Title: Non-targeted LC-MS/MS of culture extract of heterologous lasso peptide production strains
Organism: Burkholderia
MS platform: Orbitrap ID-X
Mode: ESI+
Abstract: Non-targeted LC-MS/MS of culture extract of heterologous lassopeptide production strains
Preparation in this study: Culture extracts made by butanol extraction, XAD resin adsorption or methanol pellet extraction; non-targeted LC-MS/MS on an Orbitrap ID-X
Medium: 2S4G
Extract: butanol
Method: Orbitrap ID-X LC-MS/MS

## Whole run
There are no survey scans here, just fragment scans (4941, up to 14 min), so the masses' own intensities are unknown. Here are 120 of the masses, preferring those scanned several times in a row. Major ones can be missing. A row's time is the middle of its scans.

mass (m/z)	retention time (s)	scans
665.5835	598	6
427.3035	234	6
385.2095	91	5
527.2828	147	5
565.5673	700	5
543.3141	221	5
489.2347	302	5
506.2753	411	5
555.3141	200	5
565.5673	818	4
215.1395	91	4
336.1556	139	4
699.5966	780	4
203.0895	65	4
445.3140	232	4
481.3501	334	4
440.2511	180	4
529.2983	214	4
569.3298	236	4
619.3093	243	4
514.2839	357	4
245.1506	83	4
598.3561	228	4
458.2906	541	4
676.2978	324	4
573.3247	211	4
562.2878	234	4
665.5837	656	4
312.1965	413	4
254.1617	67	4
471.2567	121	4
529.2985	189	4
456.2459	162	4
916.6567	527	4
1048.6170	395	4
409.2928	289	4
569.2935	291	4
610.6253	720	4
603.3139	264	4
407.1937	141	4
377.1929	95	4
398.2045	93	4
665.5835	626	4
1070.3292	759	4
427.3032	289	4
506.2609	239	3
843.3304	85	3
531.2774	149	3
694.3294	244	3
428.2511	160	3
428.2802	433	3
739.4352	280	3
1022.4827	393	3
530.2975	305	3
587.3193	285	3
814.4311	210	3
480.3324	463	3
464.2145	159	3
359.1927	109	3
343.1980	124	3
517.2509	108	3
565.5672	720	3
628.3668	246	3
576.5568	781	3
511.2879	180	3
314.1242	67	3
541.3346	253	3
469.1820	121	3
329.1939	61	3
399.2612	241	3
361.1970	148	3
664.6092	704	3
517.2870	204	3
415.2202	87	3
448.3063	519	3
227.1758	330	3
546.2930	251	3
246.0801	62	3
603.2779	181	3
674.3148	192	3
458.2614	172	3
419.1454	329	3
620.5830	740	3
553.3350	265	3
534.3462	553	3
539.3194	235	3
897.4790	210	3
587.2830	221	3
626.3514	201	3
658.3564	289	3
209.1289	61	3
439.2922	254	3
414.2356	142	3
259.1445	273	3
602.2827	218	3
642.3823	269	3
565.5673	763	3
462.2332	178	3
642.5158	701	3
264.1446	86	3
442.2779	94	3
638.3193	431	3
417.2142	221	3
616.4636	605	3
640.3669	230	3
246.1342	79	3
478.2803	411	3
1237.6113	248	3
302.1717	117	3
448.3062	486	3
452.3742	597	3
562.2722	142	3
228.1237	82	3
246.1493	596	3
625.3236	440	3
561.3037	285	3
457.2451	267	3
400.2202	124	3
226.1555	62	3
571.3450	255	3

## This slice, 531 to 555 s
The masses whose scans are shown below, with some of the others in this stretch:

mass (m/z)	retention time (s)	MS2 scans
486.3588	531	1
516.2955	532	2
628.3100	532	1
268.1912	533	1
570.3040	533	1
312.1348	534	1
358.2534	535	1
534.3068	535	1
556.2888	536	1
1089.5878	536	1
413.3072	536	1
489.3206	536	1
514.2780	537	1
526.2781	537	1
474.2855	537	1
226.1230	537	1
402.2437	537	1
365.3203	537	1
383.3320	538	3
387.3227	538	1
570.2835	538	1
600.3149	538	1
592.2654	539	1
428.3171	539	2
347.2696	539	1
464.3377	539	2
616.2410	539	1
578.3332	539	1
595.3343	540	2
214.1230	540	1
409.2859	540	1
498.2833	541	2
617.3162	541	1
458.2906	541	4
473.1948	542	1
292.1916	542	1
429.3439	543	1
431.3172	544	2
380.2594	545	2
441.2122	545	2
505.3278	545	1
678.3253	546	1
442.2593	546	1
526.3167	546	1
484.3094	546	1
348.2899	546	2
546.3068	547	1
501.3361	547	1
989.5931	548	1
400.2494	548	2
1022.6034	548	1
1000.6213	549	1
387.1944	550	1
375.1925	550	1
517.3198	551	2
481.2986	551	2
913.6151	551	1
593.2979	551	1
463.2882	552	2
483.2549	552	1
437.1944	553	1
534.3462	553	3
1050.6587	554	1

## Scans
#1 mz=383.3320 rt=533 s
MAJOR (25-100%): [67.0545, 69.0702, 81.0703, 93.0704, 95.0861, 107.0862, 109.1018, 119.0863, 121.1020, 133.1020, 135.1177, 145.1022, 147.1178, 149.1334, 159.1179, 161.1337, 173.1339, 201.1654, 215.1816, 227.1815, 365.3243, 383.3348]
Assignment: Composition C27H43O+; not identified further. (p = 1.00).
Annotated peaks:
67.0545 C5H7+
69.0702 C5H9+
81.0703 C6H9+
93.0704 C7H9+
95.0861 C7H11+
107.0862 C8H11+
109.1018 C8H13+
119.0863 C9H11+
121.1020 C9H13+
133.1020 C10H13+
135.1177 C10H15+
145.1022 C11H13+
147.1178 C11H15+
149.1334 C11H17+
159.1179 C12H15+
383.3348 precursor

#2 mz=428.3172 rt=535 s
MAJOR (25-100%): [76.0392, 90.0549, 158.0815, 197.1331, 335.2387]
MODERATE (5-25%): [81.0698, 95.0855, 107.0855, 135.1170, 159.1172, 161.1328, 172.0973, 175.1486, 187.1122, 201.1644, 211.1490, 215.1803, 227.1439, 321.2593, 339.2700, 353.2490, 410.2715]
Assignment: Composition C27H42NO3+; not identified further. (p = 0.99). Likely class: Steroids and steroid derivatives.
Annotated peaks:
76.0392 C2H6NO2+
81.0698 C6H9+
90.0549 C3H8NO2+
95.0855 C7H11+
107.0855 C8H11+
135.1170 C10H15+
158.0815 C7H12NO3+
159.1172 C12H15+
161.1328 C12H17+
172.0973 C8H14NO3+
175.1486 C13H19+
187.1122 C13H15O+
197.1331 C15H17+
201.1644 C15H21+
211.1490 C16H19+
215.1803 C16H23+
227.1439 C16H19O+
353.2490 C24H33O2+ (loss of C3H9NO)

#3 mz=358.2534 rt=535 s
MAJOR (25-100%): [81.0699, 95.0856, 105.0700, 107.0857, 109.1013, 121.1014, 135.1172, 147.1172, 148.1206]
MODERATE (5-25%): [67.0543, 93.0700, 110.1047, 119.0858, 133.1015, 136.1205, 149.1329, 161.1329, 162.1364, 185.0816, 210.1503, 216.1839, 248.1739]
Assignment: Fragments with one fitting formula: 161.1329 C12H17+, 149.1329 C11H17+, 147.1172 C11H15+, 135.1172 C10H15+, 133.1015 C10H13+, 121.1014 C9H13+, 119.0858 C9H11+, 109.1013 C8H13+, 107.0857 C8H11+, 105.0700 C8H9+, 95.0856 C7H11+, 93.0700 C7H9+, 81.0699 C6H9+, 67.0543 C5H7+. Tentative formulas, best first: C26H32N+ 0.28. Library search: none.

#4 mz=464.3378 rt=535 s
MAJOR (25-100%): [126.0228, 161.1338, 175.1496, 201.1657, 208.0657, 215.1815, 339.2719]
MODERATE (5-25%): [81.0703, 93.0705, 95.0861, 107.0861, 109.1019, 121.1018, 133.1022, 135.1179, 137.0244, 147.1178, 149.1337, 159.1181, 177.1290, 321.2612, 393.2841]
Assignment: Composition C27H46NO5+; not identified further. A better scan would help confirm this.

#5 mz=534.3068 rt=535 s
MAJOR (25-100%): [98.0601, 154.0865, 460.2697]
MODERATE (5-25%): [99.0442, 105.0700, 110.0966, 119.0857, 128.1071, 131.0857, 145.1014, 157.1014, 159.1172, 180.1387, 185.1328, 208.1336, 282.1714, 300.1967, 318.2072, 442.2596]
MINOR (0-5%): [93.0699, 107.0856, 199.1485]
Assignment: Ion C29H44NO8+, likely [M+H]+ of C29H43NO8; structure open. (p = 0.83).
Candidates for C29H43NO8 [M+H]+, with the chance of each:
CCC(=O)OC(C)C=CC(=O)NC1CC(C)C(CC=C(C)C=CC2CC3(CO3)CC(CC(=O)O)O2)OC1C (in silico): 0.07
CC(=O)OC(C)C=CC(=O)NC1CC(C)C(CC=C(C)C=CC2OC(CC(=O)O)CC3(CO3)C2C)OC1C: 0.03
CC(=O)OC(C)C=CC(=O)NC1CC(C)C(CC=C(C)C=CC2CC3(CC(CC(=O)O)O2)OC3C)OC1C: 0.03
none of these: 0.87
Annotated peaks:
93.0699 C7H9+
98.0601 C5H8NO+
99.0442 C5H7O2+
105.0700 C8H9+
107.0856 C8H11+
110.0966 C7H12N+
119.0857 C9H11+
128.1071 C7H14NO+
131.0857 C10H11+
145.1014 C11H13+
154.0865 C8H12NO2+
157.1014 C12H13+
159.1172 C12H15+
180.1387 C11H18NO+
185.1328 C14H17+
199.1485 C15H19+
208.1336 C12H18NO2+
300.1967 C19H26NO2+
318.2072 C19H28NO3+
442.2596 C26H36NO5+ (loss of C3H8O3)
460.2697 C26H38NO6+ (loss of C3H6O2)

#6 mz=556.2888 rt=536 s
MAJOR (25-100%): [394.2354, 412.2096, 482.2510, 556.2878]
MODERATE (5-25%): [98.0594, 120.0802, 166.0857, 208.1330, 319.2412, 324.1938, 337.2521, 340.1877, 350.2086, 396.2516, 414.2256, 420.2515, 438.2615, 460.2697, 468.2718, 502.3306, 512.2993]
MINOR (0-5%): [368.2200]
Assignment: Appears at about the same time as scan 5, and together they fit one molecule, C29H43NO8, as [M+H]+ there and [M+Na]+ here. That would make the ion C29H43NNaO8+.
Annotated peaks:
98.0594 C5H8NO+
120.0802 C8H10N+
166.0857 C9H12NO2+
208.1330 C12H18NO2+
319.2412 C24H31+
324.1938 C19H27NNaO2+
337.2521 C24H33O+
340.1877 C19H27NNaO3+
350.2086 C21H29NNaO2+
368.2200 C21H31NNaO3+ (loss of C8H12O5)
394.2354 C23H33NNaO3+ (loss of C6H10O5)
396.2516 C23H35NNaO3+ (loss of C6H8O5)
412.2096 C22H31NNaO5+ (loss of C7H12O3)
414.2256 C22H33NNaO5+ (loss of C7H10O3)
420.2515 C25H35NNaO3+ (loss of C4H8O5)
438.2615 C25H37NNaO4+ (loss of C4H6O4)
460.2697 C26H38NO6+ (loss of C3H5NaO2)
468.2718 C26H39NNaO5+ (loss of C3H4O3)
482.2510 C26H37NNaO6+ (loss of C3H6O2)
512.2993 C28H43NNaO6+ (loss of CO2)
556.2878 precursor

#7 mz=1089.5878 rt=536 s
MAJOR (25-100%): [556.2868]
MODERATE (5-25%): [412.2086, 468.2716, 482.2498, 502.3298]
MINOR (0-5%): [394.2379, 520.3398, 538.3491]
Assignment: Appears at about the same time as scan 5, and the two masses fit one molecule, C29H43NO8, as [M+H]+ there and [2M+Na]+ here. The ion is then C58H86N2NaO16+.

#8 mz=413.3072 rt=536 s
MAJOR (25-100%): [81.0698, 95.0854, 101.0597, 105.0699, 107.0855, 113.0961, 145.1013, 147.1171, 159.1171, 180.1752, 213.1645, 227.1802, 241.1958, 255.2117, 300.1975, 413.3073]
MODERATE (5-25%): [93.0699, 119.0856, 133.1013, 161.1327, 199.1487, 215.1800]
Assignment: Composition C27H41O3+; not identified further. (p = 0.98). Likely class: Steroids and steroid derivatives.
Annotated peaks:
81.0698 C6H9+
93.0699 C7H9+
95.0854 C7H11+
101.0597 C5H9O2+
105.0699 C8H9+
107.0855 C8H11+
113.0961 C7H13O+
119.0856 C9H11+
133.1013 C10H13+
145.1013 C11H13+
147.1171 C11H15+
159.1171 C12H15+
161.1327 C12H17+
199.1487 C15H19+
213.1645 C16H21+
215.1800 C16H23+ (loss of C11H18O3)
227.1802 C17H23+ (loss of C10H18O3)
241.1958 C18H25+ (loss of C9H16O3)
255.2117 C19H27+ (loss of C8H14O3)
413.3073 precursor

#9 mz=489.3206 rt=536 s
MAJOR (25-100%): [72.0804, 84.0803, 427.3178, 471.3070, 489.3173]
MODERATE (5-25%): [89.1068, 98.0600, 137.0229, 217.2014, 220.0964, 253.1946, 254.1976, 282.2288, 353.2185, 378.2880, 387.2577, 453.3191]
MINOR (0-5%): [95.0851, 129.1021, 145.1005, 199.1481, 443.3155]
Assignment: Fragments with one fitting formula: 98.0600 C5H8NO+, 89.1068 C4H13N2+, 84.0803 C5H10N+, 72.0804 C4H10N+. Possible markers: 84.0803 (lysine or pipecolate immonium). No formula scored well. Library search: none.

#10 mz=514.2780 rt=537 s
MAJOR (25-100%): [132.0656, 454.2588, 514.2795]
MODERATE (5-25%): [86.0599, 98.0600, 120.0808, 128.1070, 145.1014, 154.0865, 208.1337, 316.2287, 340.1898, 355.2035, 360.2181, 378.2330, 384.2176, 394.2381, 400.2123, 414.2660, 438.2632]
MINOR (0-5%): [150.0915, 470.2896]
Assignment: Ion C27H41NNaO7+, likely [M+Na]+ of C27H41NO7; structure open. (p = 0.99).
Annotated peaks:
86.0599 C4H8NO+
98.0600 C5H8NO+
120.0808 C8H10N+
128.1070 C7H14NO+
132.0656 C5H10NO3+
145.1014 C11H13+
150.0915 C9H12NO+
154.0865 C8H12NO2+
208.1337 C12H18NO2+
360.2181 C21H30NO4+ (loss of C6H11NaO3)
384.2176 C23H30NO4+
394.2381 C25H32NO3+
400.2123 C23H30NO5+
454.2588 C27H36NO5+
470.2896 C26H41NNaO5+ (loss of CO2)
514.2795 precursor

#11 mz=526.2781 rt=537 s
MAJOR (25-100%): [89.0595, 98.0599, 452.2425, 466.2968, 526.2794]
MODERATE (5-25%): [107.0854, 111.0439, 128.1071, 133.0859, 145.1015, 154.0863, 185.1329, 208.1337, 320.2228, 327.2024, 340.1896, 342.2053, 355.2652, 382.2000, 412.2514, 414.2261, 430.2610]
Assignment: Ion formula probably C28H41NNaO7+. Another ion of the same compound would help confirm this. (p = 0.78).
Annotated peaks:
98.0599 C5H8NO+
107.0854 C8H11+
111.0439 C6H7O2+
128.1071 C7H14NO+
145.1015 C11H13+
154.0863 C8H12NO2+
185.1329 C14H17+
208.1337 C12H18NO2+
320.2228 C19H30NO3+
340.1896 C19H27NNaO3+ (loss of C9H14O4)
382.2000 C21H29NNaO4+ (loss of C7H12O3)
414.2261 C22H33NNaO5+ (loss of C6H8O2)
526.2794 precursor

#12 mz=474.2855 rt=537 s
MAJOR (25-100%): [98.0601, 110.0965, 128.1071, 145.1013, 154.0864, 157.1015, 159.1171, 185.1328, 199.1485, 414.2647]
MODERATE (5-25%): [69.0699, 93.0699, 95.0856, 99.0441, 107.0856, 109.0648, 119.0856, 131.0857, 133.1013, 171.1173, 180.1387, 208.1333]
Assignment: Tentatively CC(=O)OC(C)C=CC(=O)NC1CC(C)C(CC=C(C)C=CC2OC(C)CC3(CO3)C2O)OC1C or a related isomer (C27H41NO7, [M+H-H2O]+). (p = 0.51).
Candidates, with the chance of each:
CC(=O)OC(C)C=CC(=O)NC1CC(C)C(CC=C(C)C=CC2OC(C)CC3(CO3)C2O)OC1C as [M+H-H2O]+: 0.11
CC(=O)OC(C)C=CC(=O)NC1CC(C)C(CC=C(C)C=CC2CC3(CO3)CC(C)(O)O2)OC1C as [M+H-H2O]+: 0.04
CC(=O)OC(C)C=CC(=O)NC1CC(C)C(CC=C(C)C=CC2CC3(C=C(C)O2)CO3)OC1C as [M+H]+ (in silico): 0.03
none of these: 0.82
Annotated peaks:
69.0699 C5H9+
93.0699 C7H9+
95.0856 C7H11+
98.0601 C5H8NO+
99.0441 C5H7O2+
107.0856 C8H11+
109.0648 C7H9O+
110.0965 C7H12N+
119.0856 C9H11+
128.1071 C7H14NO+
131.0857 C10H11+
133.1013 C10H13+
145.1013 C11H13+
154.0864 C8H12NO2+
157.1015 C12H13+
159.1171 C12H15+
171.1173 C13H15+
180.1387 C11H18NO+
185.1328 C14H17+
199.1485 C15H19+
208.1333 C12H18NO2+
414.2647 C25H36NO4+ (loss of C2H4O2)

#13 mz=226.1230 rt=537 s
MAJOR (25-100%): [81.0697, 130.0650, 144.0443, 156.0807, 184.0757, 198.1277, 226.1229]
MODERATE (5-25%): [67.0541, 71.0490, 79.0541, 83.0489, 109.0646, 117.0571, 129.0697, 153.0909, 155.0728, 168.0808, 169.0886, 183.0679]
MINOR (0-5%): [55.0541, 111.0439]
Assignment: Composition C15H16NO+; not identified further. (p = 1.00). Likely class: Indoles and derivatives.
Annotated peaks:
55.0541 C4H7+ (loss of C11H9NO)
67.0541 C5H7+ (loss of C10H9NO)
71.0490 C4H7O+ (loss of C11H9N)
79.0541 C6H7+ (loss of C9H9NO)
81.0697 C6H9+ (loss of C9H7NO)
83.0489 C5H7O+ (loss of C10H9N)
109.0646 C7H9O+ (loss of C8H7N)
129.0697 C10H9+ (loss of C5H7NO)
130.0650 C9H8N+ (loss of C6H8O)
144.0443 C9H6NO+ (loss of C6H10)
155.0728 C11H9N+•
156.0807 C11H10N+ (loss of C4H6O)
168.0808 C12H10N+ (loss of C3H6O)
183.0679 C12H9NO+•
184.0757 C12H10NO+ (loss of C3H6)
198.1277 C14H16N+ (loss of CO)
226.1229 precursor

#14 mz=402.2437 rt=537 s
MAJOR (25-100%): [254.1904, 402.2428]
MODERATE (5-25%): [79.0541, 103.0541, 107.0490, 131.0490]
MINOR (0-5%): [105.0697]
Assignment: Ion formula probably C27H32NO2+. (p = 0.66).
Annotated peaks:
79.0541 C6H7+
103.0541 C8H7+
105.0697 C8H9+
107.0490 C7H7O+
131.0490 C9H7O+
254.1904 C18H24N+ (loss of C9H8O2)
402.2428 precursor

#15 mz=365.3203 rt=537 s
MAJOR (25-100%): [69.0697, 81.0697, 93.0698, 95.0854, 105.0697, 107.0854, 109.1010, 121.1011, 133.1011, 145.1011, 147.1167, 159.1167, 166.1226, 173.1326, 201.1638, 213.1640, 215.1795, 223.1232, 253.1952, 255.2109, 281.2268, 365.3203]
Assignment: Fragments with one fitting formula: 173.1326 C13H17+, 159.1167 C12H15+, 147.1167 C11H15+, 145.1011 C11H13+, 133.1011 C10H13+, 121.1011 C9H13+, 109.1010 C8H13+, 107.0854 C8H11+, 105.0697 C8H9+, 95.0854 C7H11+, 93.0698 C7H9+, 81.0697 C6H9+, 69.0697 C5H9+. No formula scored well. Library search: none.

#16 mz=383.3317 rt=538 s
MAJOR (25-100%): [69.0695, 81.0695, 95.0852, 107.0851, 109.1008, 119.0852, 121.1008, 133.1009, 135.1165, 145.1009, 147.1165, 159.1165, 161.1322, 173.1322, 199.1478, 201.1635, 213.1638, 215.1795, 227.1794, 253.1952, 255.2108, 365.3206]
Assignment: Composition C27H43O+; not identified further. (p = 1.00). Likely class: Steroids and steroid derivatives.
Annotated peaks:
69.0695 C5H9+
81.0695 C6H9+
95.0852 C7H11+
107.0851 C8H11+
109.1008 C8H13+
119.0852 C9H11+
121.1008 C9H13+
133.1009 C10H13+
135.1165 C10H15+
145.1009 C11H13+
147.1165 C11H15+
159.1165 C12H15+
161.1322 C12H17+
173.1322 C13H17+
199.1478 C15H19+ (loss of C12H24O)
201.1635 C15H21+ (loss of C12H22O)
213.1638 C16H21+ (loss of C11H22O)
215.1795 C16H23+ (loss of C11H20O)
227.1794 C17H23+ (loss of C10H20O)
253.1952 C19H25+ (loss of C8H18O)
255.2108 C19H27+ (loss of C8H16O)
365.3206 C27H41+ (loss of H2O)

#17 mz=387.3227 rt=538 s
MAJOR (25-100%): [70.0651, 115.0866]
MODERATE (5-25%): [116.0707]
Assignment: Level 3: C21H42N2O4 | [M+H]+ | 3-hydroxyhexadecanoyl ornithine or isomer | C(C)CCCCCCCCCCCC(O)CC(=O)NC(CCCN)C(=O)O Chain, branch and double-bond positions are not determined.
Annotated peaks:
70.0651 C4H8N+
115.0866 C5H11N2O+
116.0707 C5H10NO2+

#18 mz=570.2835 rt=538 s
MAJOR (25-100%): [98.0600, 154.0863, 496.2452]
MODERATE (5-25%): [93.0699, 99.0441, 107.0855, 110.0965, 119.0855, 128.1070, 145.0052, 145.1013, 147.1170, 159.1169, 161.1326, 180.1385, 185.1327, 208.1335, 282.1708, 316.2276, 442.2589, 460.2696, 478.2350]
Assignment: Tentative formulas, best first: C28H45NO9P+ 0.65. Assuming C28H45NO9P+: peaks explained: 496.2452 C25H39NO7P+, 478.2350 C25H37NO6P+, 460.2696 C26H38NO6+, 442.2589 C26H36NO5+, 316.2276 C20H30NO2+, 282.1708 C15H24NO4+, 208.1335 C12H18NO2+, 185.1327 C14H17+, 180.1385 C11H18NO+, 161.1326 C12H17+, 159.1169 C12H15+, 154.0863 C8H12NO2+, 147.1170 C11H15+, 145.1013 C11H13+, 145.0052 C5H6O3P+, 128.1070 C7H14NO+, 119.0855 C9H11+, 110.0965 C7H12N+, 107.0855 C8H11+, 99.0441 C5H7O2+, 98.0600 C5H8NO+, 93.0699 C7H9+. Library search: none.

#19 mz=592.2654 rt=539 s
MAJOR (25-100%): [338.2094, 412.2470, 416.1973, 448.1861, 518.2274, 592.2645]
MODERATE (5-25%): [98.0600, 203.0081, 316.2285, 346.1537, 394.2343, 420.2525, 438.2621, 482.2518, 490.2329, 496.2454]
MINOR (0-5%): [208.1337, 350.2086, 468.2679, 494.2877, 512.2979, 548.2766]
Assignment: Fragments with one fitting formula: 98.0600 C5H8NO+. Tentative formulas, best first: C28H44NNaO9P+ 0.08. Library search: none.

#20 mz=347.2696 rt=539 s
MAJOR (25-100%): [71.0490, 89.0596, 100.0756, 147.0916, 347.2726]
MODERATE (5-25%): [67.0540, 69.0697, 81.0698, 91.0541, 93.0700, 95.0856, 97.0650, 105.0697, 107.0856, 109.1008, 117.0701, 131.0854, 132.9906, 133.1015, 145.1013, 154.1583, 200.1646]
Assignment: Tentative formulas, best first: C21H35N2O2+ 0.69. Top candidate: [M+H]+ of C21H34N2O2. Assuming C21H35N2O2+: assigned ions: 200.1646 C11H22NO2+, 154.1583 C10H20N+, 147.0916 C9H11N2+, 145.1013 C11H13+, 133.1015 C10H13+, 131.0854 C10H11+, 117.0701 C9H9+, 109.1008 C8H13+, 107.0856 C8H11+, 105.0697 C8H9+, 100.0756 C5H10NO+, 97.0650 C6H9O+, 95.0856 C7H11+, 93.0700 C7H9+, 91.0541 C7H7+, 81.0698 C6H9+, 71.0490 C4H7O+, 69.0697 C5H9+, 67.0540 C5H7+. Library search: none.

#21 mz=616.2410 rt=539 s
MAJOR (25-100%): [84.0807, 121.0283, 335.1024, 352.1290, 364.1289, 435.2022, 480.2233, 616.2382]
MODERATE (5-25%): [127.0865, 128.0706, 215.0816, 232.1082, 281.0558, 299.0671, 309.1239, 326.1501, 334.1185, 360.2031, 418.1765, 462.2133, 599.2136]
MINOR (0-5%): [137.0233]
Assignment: Ion formula probably C32H34N5O8+. (p = 0.63).
Annotated peaks:
84.0807 C5H10N+
121.0283 C7H5O2+
127.0865 C6H11N2O+
128.0706 C6H10NO2+
137.0233 C7H5O3+
215.0816 C12H11N2O2+
232.1082 C12H14N3O2+
281.0558 C15H9N2O4+
299.0671 C15H11N2O5+
309.1239 C18H17N2O3+
326.1501 C18H20N3O3+
334.1185 C19H16N3O3+
335.1024 C19H15N2O4+
352.1290 C19H18N3O4+
364.1289 C20H18N3O4+
418.1765 C24H24N3O4+ (loss of C8H10N2O4)
480.2233 C25H30N5O5+ (loss of C7H4O3)
599.2136 C32H31N4O8+ (loss of NH3)
616.2382 precursor

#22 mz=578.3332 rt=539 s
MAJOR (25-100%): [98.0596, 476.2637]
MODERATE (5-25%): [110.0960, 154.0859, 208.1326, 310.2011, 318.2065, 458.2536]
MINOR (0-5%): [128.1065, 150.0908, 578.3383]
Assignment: Ion C31H48NO9+, likely [M+H]+ of C31H47NO9; structure open. (p = 0.71).
Annotated peaks:
98.0596 C5H8NO+
110.0960 C7H12N+
128.1065 C7H14NO+
150.0908 C9H12NO+
154.0859 C8H12NO2+
208.1326 C12H18NO2+
310.2011 C17H28NO4+
318.2065 C19H28NO3+
458.2536 C26H36NO6+ (loss of C5H12O3)
476.2637 C26H38NO7+ (loss of C5H10O2)
578.3383 precursor

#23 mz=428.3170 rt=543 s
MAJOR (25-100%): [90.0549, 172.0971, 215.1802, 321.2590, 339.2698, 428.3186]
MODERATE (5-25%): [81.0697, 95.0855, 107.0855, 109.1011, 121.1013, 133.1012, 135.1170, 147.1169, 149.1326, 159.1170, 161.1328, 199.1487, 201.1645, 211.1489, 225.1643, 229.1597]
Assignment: Composition C27H42NO3+; not identified further. (p = 1.00). Likely class: Steroids and steroid derivatives.
Annotated peaks:
81.0697 C6H9+
90.0549 C3H8NO2+
95.0855 C7H11+
107.0855 C8H11+
109.1011 C8H13+
121.1013 C9H13+
133.1012 C10H13+
135.1170 C10H15+
147.1169 C11H15+
149.1326 C11H17+
159.1170 C12H15+
161.1328 C12H17+
172.0971 C8H14NO3+
199.1487 C15H19+
201.1645 C15H21+
211.1489 C16H19+
215.1802 C16H23+
225.1643 C17H21+
229.1597 C16H21O+ (loss of C11H21NO2)
321.2590 C24H33+ (loss of C3H9NO3)
428.3186 precursor

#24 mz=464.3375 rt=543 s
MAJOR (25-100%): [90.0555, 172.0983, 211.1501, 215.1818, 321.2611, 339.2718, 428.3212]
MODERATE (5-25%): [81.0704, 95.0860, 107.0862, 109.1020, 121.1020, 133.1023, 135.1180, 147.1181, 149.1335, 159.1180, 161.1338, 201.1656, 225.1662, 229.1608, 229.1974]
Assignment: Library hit: Alanine conjugated chenodeoxycholic acid; C27H45NO5; [M+H]+; CC(NC(=O)CCC(C)C1CCC2C3C(O)CC4CC(O)CCC4(C)C3CCC12C)C(=O)O. Could also be Ala-DCA (CC(NC(=O)CCC(C)C1CCC2C3CCC4CC(O)CCC4(C)C3CC(O)C12C)C(=O)O).
Annotated peaks:
81.0704 C6H9+
90.0555 C3H8NO2+
95.0860 C7H11+
107.0862 C8H11+
109.1020 C8H13+
121.1020 C9H13+
133.1023 C10H13+
149.1335 C11H17+

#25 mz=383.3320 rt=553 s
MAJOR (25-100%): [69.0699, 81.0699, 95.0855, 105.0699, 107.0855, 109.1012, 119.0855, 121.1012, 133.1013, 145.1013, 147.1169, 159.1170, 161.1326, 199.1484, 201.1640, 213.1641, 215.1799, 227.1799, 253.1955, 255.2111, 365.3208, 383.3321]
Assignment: Composition C27H43O+; not identified further. (p = 1.00). Likely class: Steroids and steroid derivatives.
Annotated peaks:
69.0699 C5H9+
81.0699 C6H9+
95.0855 C7H11+
105.0699 C8H9+
107.0855 C8H11+
109.1012 C8H13+
119.0855 C9H11+
121.1012 C9H13+
133.1013 C10H13+
145.1013 C11H13+
147.1169 C11H15+
159.1170 C12H15+
161.1326 C12H17+
199.1484 C15H19+ (loss of C12H24O)
201.1640 C15H21+ (loss of C12H22O)
213.1641 C16H21+ (loss of C11H22O)
215.1799 C16H23+ (loss of C11H20O)
227.1799 C17H23+ (loss of C10H20O)
253.1955 C19H25+ (loss of C8H18O)
255.2111 C19H27+ (loss of C8H16O)
365.3208 C27H41+ (loss of H2O)
383.3321 precursor

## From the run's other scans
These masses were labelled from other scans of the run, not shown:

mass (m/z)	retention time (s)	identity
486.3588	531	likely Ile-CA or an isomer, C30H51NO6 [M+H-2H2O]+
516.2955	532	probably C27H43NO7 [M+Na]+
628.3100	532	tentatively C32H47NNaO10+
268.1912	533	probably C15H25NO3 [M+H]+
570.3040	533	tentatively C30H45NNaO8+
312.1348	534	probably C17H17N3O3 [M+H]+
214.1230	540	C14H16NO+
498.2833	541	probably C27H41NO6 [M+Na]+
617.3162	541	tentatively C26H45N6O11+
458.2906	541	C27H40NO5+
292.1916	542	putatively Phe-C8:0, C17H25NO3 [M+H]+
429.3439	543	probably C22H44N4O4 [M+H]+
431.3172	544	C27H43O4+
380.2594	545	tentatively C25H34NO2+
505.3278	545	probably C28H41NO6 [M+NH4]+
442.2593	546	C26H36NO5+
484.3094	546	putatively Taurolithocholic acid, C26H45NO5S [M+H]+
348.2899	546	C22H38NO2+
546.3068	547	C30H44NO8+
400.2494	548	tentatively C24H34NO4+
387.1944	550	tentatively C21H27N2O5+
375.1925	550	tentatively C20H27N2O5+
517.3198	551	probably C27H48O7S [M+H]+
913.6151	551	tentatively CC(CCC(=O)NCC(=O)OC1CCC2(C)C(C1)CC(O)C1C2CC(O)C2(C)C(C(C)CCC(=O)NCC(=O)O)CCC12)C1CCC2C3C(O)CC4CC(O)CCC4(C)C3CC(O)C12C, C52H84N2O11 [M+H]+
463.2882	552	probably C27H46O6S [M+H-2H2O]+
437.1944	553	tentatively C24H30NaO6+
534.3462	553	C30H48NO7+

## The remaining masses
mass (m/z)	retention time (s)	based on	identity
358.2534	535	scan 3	unknown
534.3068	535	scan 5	probably C29H43NO8 [M+H]+
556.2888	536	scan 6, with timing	probably [M+Na]+ of the molecule that gives 534.3068 (C29H43NO8)
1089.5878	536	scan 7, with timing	probably [2M+Na]+ of the molecule that gives 534.3068 (C29H43NO8)
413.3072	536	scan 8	C27H41O3+
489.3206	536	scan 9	unknown
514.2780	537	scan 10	probably C27H41NO7 [M+Na]+
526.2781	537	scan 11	tentatively C28H41NNaO7+
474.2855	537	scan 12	tentatively CC(=O)OC(C)C=CC(=O)NC1CC(C)C(CC=C(C)C=CC2OC(C)CC3(CO3)C2O)OC1C or an isomer, C27H41NO7 [M+H-H2O]+
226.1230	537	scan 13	C15H16NO+
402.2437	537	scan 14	tentatively C27H32NO2+
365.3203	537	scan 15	unknown
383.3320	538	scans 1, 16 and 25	C27H43O+
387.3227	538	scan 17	tentatively 3-hydroxyhexadecanoyl ornithine or an isomer, C21H42N2O4 [M+H]+
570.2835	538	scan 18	unknown
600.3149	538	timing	probably [M+Na]+ of the molecule that gives 578.3332 (C31H47NO9)
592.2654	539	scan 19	unknown
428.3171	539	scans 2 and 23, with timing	probably [M+H-2H2O]+ of the molecule that gives 464.3377 (putatively Alanine conjugated chenodeoxycholic acid or an isomer)
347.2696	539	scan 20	unknown
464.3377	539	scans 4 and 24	putatively Alanine conjugated chenodeoxycholic acid or an isomer, C27H45NO5 [M+H]+
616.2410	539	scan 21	tentatively C32H34N5O8+
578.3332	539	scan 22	probably C31H47NO9 [M+H]+
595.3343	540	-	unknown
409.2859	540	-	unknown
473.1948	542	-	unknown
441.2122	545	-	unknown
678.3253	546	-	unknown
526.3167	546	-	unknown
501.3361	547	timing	probably [M+NH4]+ of the molecule that gives 484.3094 (putatively Taurolithocholic acid)
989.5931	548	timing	probably [2M+Na]+ of the molecule that gives 484.3094 (putatively Taurolithocholic acid)
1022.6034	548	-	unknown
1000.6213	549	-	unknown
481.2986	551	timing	probably [M+H-2H2O]+ of the molecule that gives 517.3198 (C27H48O7S)
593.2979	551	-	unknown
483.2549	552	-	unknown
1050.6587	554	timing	probably [2M+NH4]+ of the molecule that gives 517.3198 (C27H48O7S)

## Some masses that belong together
- At 535 s, 3 masses probably come from one molecule, C29H43NO8: 534.3068 [M+H]+, 556.2888 [M+Na]+ and 1089.5878 [2M+Na]+.
- At 539 s, 2 masses probably come from one molecule, putatively Alanine conjugated chenodeoxycholic acid or an isomer (C27H45NO5): 464.3377 [M+H]+ and 428.3171 [M+H-2H2O]+.
- At 539 s, 2 masses probably come from one molecule, C31H47NO9: 578.3332 [M+H]+ and 600.3149 [M+Na]+.
- At 546 s, 3 masses probably come from one molecule, putatively Taurolithocholic acid (C26H45NO5S): 484.3094 [M+H]+, 501.3361 [M+NH4]+ and 989.5931 [2M+Na]+.
- At 551 s, 3 masses probably come from one molecule, C27H48O7S: 517.3198 [M+H]+, 481.2986 [M+H-2H2O]+ and 1050.6587 [2M+NH4]+.